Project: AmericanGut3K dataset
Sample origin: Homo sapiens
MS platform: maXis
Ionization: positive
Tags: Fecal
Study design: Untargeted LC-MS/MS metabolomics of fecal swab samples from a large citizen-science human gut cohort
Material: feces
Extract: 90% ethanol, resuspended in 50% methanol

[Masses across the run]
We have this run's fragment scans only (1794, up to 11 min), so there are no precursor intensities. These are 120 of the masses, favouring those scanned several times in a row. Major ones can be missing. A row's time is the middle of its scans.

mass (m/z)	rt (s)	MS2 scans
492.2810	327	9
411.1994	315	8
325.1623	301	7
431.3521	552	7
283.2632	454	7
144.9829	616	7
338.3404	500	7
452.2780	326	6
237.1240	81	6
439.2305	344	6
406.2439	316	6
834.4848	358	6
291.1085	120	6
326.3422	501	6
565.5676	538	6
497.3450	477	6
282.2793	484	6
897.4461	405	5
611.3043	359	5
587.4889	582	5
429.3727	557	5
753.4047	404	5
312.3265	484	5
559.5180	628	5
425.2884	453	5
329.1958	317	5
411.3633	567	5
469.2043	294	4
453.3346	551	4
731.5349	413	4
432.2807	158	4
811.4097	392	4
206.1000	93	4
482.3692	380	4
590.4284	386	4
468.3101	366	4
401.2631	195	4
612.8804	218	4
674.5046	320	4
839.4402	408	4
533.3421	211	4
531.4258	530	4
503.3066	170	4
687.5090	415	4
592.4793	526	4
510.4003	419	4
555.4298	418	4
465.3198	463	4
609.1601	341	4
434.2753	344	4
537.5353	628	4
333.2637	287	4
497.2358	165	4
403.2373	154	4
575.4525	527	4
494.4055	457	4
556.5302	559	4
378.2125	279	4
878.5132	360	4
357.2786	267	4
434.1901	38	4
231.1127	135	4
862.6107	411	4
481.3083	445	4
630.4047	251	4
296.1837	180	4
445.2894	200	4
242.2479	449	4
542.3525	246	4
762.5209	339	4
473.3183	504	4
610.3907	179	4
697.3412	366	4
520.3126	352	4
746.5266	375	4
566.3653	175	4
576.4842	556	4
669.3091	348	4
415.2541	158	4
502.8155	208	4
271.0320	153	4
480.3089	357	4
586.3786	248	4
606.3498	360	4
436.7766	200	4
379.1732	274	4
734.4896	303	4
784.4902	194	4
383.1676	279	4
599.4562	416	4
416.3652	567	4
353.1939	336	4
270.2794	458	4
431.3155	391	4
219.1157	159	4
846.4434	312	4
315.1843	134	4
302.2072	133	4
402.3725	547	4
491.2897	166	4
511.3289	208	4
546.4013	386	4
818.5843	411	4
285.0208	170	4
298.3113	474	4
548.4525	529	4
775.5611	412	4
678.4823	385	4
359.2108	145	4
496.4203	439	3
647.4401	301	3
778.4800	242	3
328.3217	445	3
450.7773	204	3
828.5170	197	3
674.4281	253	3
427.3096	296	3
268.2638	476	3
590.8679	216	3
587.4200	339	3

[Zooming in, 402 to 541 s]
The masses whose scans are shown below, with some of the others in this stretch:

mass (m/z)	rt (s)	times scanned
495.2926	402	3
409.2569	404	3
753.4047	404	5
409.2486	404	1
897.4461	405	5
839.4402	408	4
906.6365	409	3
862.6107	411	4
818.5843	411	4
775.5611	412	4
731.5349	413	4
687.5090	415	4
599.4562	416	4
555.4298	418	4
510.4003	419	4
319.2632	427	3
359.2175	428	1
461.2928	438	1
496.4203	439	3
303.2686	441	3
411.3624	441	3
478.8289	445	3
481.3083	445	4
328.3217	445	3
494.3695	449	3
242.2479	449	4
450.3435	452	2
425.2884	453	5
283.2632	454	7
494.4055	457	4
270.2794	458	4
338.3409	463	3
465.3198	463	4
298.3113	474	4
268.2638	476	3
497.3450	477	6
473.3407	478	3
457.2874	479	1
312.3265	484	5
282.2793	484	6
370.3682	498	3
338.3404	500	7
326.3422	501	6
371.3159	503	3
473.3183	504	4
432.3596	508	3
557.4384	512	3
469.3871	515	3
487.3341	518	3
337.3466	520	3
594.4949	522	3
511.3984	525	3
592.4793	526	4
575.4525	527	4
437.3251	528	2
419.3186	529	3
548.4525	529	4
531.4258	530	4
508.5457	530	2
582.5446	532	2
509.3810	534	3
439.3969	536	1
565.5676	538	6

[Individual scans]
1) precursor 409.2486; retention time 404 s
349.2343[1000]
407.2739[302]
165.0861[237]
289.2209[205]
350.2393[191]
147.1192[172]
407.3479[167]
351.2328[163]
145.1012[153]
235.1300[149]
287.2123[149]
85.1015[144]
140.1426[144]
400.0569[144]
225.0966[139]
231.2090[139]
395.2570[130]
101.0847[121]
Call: Low-mass fragments fit 145.1012 C11H13+, 140.1426 C9H18N+, 85.1015 C6H13+.

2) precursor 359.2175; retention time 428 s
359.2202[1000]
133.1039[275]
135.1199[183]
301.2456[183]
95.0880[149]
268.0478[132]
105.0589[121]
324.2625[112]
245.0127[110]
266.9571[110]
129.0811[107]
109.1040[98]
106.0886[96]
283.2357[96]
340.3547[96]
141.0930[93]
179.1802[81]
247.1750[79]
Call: Unassigned.

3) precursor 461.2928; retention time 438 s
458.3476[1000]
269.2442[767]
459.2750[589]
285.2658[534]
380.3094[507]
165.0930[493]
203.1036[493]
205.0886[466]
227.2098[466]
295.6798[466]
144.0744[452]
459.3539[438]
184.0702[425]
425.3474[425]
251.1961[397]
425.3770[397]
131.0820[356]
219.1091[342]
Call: No annotation.

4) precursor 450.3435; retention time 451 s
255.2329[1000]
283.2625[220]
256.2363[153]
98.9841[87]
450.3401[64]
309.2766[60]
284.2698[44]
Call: No confident match or formula.

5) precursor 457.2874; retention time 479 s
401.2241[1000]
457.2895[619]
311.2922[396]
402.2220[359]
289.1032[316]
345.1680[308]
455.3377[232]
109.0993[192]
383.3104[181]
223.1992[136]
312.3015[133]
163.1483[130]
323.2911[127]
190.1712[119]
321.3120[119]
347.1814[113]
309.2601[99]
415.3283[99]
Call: Neutral losses: C4H8 to 401.2241. Low-mass fragments fit 163.1483 C12H19+.

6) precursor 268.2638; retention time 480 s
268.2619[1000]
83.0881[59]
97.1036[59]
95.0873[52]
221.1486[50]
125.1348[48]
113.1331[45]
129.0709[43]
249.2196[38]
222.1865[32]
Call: Ion formula probably C17H34NO+. This scan alone may not settle the call.

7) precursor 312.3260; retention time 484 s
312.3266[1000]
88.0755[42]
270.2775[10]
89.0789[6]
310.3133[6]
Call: The ion is C20H42NO+.
Peak formulas, by exact mass:
88.0755 = C4H10NO+
270.2775 = C17H36NO+ (C3H6 lost)
312.3266 = C20H42NO+ (precursor)

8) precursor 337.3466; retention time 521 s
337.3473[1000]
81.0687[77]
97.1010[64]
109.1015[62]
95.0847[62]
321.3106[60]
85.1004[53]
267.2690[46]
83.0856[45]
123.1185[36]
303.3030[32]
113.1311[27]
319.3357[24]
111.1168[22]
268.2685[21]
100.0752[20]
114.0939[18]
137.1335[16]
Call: The ion is C23H45O+.
Peak formulas, by exact mass:
81.0687 = C6H9+
83.0856 = C6H11+
85.1004 = C6H13+
95.0847 = C7H11+
97.1010 = C7H13+
109.1015 = C8H13+
111.1168 = C8H15+
267.2690 = C18H35O+ (C5H10 lost)
303.3030 = C22H39+
319.3357 = C23H43+ (H2O lost)
337.3473 = C23H45O+ (precursor)

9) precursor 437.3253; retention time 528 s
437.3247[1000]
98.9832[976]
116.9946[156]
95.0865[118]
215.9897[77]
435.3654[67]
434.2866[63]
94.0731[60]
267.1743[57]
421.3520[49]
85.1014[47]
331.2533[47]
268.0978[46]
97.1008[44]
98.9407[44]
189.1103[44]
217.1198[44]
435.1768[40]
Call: Ion formula probably C26H45O5+. This ion alone may not settle the call. Much of the strong signal is not assigned to this ion.

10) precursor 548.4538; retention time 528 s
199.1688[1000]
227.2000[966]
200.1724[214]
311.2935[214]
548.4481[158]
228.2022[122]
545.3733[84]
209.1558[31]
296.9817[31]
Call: Tentatively CCCCCCCCCCCC(=O)OCCOCCOCCOCCOC(=O)CCCCCCCCC or a related isomer (C30H58O7, [M+NH4]+).
Peak formulas, by exact mass:
199.1688 = C12H23O2+
227.2000 = C14H27O2+
311.2935 = C20H39O2+
548.4481 = C30H62NO7+ (precursor)

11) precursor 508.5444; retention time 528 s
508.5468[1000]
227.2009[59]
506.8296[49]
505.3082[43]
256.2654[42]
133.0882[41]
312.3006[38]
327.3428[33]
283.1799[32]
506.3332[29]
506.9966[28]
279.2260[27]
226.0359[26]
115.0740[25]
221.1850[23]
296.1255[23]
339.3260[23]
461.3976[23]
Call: Ion formula probably C34H70NO+. This scan alone may not settle the call.

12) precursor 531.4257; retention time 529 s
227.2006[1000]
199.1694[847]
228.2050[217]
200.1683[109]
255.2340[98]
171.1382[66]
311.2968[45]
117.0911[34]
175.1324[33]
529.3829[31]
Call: Appears at about the same time as scan 10, and the two masses fit one molecule, C30H58O7, as [M+NH4]+ there and [M+H]+ here. So this ion is probably C30H59O7+.
Peak formulas, by exact mass:
171.1382 = C10H19O2+
199.1694 = C12H23O2+
227.2006 = C14H27O2+

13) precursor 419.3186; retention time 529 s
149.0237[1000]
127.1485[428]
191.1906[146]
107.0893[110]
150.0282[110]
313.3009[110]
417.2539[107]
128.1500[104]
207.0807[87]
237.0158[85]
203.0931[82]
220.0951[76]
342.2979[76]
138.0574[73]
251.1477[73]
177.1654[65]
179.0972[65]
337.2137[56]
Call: Ion formula probably C26H43O4+. This scan alone may not settle the call.
Peak formulas, by exact mass:
127.1485 = C9H19+
149.0237 = C8H5O3+
Ranked candidates for C26H42O4 [M+H]+:
Diisononyl phthalate, CC(C)CCCCCCOC(=O)c1ccccc1C(=O)OCCCCCCC(C)C (28%)
bis(2,6-dimethylheptan-2-yl) benzene-1,2-dicarboxylate, CC(C)CCCC(C)(C)OC(=O)c1ccccc1C(=O)OC(C)(C)CCCC(C)C (3%)
Dinonyl phthalate, CCCCCCCCCOC(=O)c1ccccc1C(=O)OCCCCCCCCC (3%)
other (66%)

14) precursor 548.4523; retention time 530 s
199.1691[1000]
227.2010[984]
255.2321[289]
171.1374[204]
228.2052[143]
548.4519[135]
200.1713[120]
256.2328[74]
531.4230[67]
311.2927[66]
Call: Tentatively CCCCCCCCCCCC(=O)OCCOCCOCCOCCOC(=O)CCCCCCCCC or a related isomer (C30H58O7, [M+NH4]+). Class: Fatty Acyls.
Peak formulas, by exact mass:
171.1374 = C10H19O2+
199.1691 = C12H23O2+
227.2010 = C14H27O2+
255.2321 = C16H31O2+
311.2927 = C20H39O2+
531.4230 = C30H59O7+ (NH3 lost)
548.4519 = C30H62NO7+ (precursor)

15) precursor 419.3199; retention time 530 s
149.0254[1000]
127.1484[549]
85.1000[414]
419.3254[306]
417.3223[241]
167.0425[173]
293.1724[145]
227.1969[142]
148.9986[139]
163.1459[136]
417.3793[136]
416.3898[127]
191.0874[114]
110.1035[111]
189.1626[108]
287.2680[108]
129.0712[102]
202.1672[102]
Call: Low-mass fragments fit 127.1484 C9H19+, 85.1000 C6H13+.

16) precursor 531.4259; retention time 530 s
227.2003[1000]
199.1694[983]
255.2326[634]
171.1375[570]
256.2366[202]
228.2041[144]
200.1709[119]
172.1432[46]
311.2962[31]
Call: Comes out with scan 10, and the two masses fit one molecule, C30H58O7, as [M+NH4]+ there and [M+H]+ here. So this ion is probably C30H59O7+.
Peak formulas, by exact mass:
171.1375 = C10H19O2+
199.1694 = C12H23O2+
227.2003 = C14H27O2+
255.2326 = C16H31O2+
Ranked candidates for C30H58O7 [M+H]+:
CCCCCCCCCCCC(=O)OCCOCCOCCOCCOC(=O)CCCCCCCCC (48%)
other (52%)

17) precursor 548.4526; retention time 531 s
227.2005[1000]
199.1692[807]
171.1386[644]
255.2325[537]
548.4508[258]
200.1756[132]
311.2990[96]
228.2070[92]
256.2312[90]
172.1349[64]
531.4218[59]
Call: Tentatively CCCCCCCCCCCC(=O)OCCOCCOCCOCCOC(=O)CCCCCCCCC or a related isomer (C30H58O7, [M+NH4]+).
Peak formulas, by exact mass:
171.1386 = C10H19O2+
199.1692 = C12H23O2+
227.2005 = C14H27O2+
255.2325 = C16H31O2+
531.4218 = C30H59O7+ (NH3 lost)
548.4508 = C30H62NO7+ (precursor)

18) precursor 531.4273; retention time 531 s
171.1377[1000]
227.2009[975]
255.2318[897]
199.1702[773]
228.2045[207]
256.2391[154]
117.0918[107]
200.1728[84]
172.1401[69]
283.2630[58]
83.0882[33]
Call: Appears at about the same time as scan 10, and together they fit one molecule, C30H58O7, as [M+NH4]+ there and [M+H]+ here. The ion is then C30H59O7+.
Peak formulas, by exact mass:
117.0918 = C6H13O2+
171.1377 = C10H19O2+
227.2009 = C14H27O2+
255.2318 = C16H31O2+
283.2630 = C18H35O2+
Ranked candidates for C30H58O7 [M+H]+:
CCCCCCCCCCCC(=O)OCCOCCOCCOCCOC(=O)CCCCCCCCC (48%)
other (52%)

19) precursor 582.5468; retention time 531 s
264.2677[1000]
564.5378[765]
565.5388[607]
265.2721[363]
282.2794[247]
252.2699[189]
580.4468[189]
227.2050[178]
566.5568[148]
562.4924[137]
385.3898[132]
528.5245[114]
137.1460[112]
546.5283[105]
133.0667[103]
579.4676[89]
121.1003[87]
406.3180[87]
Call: Ion C36H72NO4+, likely [M+H]+ of C36H71NO4; structure open.

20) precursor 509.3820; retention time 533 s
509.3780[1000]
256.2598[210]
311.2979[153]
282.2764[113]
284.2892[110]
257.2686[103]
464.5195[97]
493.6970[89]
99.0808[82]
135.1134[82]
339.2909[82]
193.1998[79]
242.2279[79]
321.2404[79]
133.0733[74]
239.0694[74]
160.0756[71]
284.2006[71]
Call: Ion formula probably C30H53O6+. This scan alone may not settle the call.

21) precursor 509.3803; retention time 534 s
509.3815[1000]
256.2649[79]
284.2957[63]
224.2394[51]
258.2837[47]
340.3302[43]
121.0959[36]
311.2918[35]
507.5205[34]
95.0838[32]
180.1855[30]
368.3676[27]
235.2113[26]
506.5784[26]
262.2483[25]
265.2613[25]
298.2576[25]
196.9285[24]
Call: Ion formula probably C30H53O6+. This scan alone may not settle the call.

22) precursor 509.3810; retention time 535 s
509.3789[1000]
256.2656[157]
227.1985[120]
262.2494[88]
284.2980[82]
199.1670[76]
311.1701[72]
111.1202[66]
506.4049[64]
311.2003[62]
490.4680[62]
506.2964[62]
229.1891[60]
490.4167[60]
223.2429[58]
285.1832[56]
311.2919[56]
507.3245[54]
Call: Ion formula probably C30H53O6+. This scan alone may not settle the call.

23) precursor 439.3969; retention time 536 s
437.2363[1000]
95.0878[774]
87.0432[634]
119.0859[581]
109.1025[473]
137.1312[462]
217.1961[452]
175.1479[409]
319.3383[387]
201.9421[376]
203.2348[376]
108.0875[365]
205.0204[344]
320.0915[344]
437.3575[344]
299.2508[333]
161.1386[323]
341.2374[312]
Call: Low-mass fragments fit 161.1386 C6H17N4O+, 119.0859 C9H11+, 87.0432 C4H7O2+.

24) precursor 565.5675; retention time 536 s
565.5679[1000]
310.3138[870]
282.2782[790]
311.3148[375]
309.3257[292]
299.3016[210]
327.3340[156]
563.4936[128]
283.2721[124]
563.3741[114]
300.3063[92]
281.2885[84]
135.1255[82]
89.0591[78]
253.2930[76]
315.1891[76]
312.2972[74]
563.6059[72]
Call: Ion formula probably C36H73N2O2+.

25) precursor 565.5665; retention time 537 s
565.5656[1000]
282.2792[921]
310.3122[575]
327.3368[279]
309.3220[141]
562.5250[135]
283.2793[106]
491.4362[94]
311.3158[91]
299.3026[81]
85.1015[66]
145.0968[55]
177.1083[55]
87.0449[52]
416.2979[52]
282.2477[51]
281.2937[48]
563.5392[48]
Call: Likely N-[2-(hexadecanoylamino)ethyl]octadecanamide, CCCCCCCCCCCCCCCCCC(=O)NCCNC(=O)CCCCCCCCCCCCCCC or a close isomer (C36H72N2O2, [M+H]+). This scan alone may not settle the call.
Peak formulas, by exact mass:
85.1015 = C6H13+
145.0968 = C6H13N2O2+
281.2937 = C18H37N2+
282.2792 = C18H36NO+
327.3368 = C20H43N2O+
565.5656 = C36H73N2O2+ (precursor)

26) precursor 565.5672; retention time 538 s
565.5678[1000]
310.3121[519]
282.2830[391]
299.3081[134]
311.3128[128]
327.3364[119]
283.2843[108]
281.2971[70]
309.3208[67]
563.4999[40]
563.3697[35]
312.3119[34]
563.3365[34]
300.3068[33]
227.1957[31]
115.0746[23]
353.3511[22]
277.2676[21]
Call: The ion is C36H73N2O2+. This scan alone may not settle the call.

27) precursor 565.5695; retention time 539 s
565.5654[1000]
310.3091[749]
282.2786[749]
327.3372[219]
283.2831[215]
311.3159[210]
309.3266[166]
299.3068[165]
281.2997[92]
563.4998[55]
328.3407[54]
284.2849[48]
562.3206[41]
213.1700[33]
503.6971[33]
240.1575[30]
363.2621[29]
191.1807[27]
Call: Likely N-[2-(hexadecanoylamino)ethyl]octadecanamide, CCCCCCCCCCCCCCCCCC(=O)NCCNC(=O)CCCCCCCCCCCCCCC or a close isomer (C36H72N2O2, [M+H]+).
Peak formulas, by exact mass:
282.2786 = C18H36NO+
299.3068 = C18H39N2O+
309.3266 = C20H41N2+
310.3091 = C20H40NO+
327.3372 = C20H43N2O+
565.5654 = C36H73N2O2+ (precursor)

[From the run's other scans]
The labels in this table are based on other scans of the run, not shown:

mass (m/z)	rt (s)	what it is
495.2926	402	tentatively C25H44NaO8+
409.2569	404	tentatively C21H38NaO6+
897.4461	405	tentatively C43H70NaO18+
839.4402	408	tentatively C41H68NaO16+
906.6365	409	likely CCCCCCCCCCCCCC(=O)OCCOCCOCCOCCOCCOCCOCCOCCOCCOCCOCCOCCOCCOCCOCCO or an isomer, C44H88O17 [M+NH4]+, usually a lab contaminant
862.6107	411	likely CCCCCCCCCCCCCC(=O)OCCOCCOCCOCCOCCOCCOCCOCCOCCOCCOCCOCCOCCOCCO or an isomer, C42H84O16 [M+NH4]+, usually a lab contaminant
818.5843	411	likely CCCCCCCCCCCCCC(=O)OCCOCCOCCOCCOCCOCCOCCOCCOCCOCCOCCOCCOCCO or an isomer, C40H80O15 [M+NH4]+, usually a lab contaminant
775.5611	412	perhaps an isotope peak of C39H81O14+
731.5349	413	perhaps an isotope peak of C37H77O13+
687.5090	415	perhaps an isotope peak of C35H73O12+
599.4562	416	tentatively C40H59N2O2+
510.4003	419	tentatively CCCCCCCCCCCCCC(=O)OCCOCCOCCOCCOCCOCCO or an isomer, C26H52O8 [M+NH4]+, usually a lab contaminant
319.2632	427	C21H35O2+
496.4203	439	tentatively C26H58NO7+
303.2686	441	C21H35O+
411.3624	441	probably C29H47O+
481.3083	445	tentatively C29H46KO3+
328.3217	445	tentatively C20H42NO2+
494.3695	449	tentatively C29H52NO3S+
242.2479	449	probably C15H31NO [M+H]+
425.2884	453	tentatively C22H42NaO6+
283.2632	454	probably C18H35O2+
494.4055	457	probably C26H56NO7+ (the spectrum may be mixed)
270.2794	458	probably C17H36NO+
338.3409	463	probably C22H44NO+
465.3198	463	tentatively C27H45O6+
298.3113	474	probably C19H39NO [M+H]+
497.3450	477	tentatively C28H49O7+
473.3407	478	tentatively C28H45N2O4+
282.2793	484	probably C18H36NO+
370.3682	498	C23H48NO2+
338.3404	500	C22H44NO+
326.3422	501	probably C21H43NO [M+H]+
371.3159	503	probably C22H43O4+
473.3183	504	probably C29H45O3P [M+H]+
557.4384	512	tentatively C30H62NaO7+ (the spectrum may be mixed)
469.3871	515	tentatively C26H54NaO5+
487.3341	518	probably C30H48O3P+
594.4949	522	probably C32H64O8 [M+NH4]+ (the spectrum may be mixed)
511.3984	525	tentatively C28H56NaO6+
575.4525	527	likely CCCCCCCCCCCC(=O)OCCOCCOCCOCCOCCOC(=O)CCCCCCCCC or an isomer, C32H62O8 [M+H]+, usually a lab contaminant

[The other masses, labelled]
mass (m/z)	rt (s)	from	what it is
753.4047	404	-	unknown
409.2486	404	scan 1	unknown
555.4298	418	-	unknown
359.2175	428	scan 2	unknown
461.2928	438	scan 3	unknown
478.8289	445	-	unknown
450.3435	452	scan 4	unknown
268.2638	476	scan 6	tentatively C17H34NO+
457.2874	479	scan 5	unknown
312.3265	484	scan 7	C20H42NO+
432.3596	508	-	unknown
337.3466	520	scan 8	C23H45O+
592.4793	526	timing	probably [M+NH4]+ of the molecule that gives 575.4525 (C32H62O8), usually a lab contaminant
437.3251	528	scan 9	tentatively C26H45O5+ (the spectrum may be mixed)
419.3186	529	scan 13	tentatively C26H43O4+
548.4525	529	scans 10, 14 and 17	tentatively CCCCCCCCCCCC(=O)OCCOCCOCCOCCOC(=O)CCCCCCCCC or an isomer, C30H58O7 [M+NH4]+, usually a lab contaminant
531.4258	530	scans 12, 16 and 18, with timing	probably [M+H]+ of the molecule that gives 548.4525 (tentatively CCCCCCCCCCCC(=O)OCCOCCOCCOCCOC(=O)CCCCCCCCC or an isomer), usually a lab contaminant
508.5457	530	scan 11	tentatively C34H70NO+
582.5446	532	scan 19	probably C36H71NO4 [M+H]+
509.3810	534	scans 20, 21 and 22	tentatively C30H53O6+
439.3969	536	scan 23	unknown
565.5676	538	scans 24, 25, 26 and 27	likely N-[2-(hexadecanoylamino)ethyl]octadecanamide or an isomer, C36H72N2O2 [M+H]+, usually a lab contaminant

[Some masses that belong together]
- At 527 s, 2 masses probably come from one molecule, likely CCCCCCCCCCCC(=O)OCCOCCOCCOCCOCCOC(=O)CCCCCCCCC or an isomer (C32H62O8), usually a lab contaminant: 575.4525 [M+H]+ and 592.4793 [M+NH4]+.
- At 529 s, 2 masses probably come from one molecule, tentatively CCCCCCCCCCCC(=O)OCCOCCOCCOCCOC(=O)CCCCCCCCC or an isomer (C30H58O7), usually a lab contaminant: 548.4525 [M+NH4]+ and 531.4258 [M+H]+.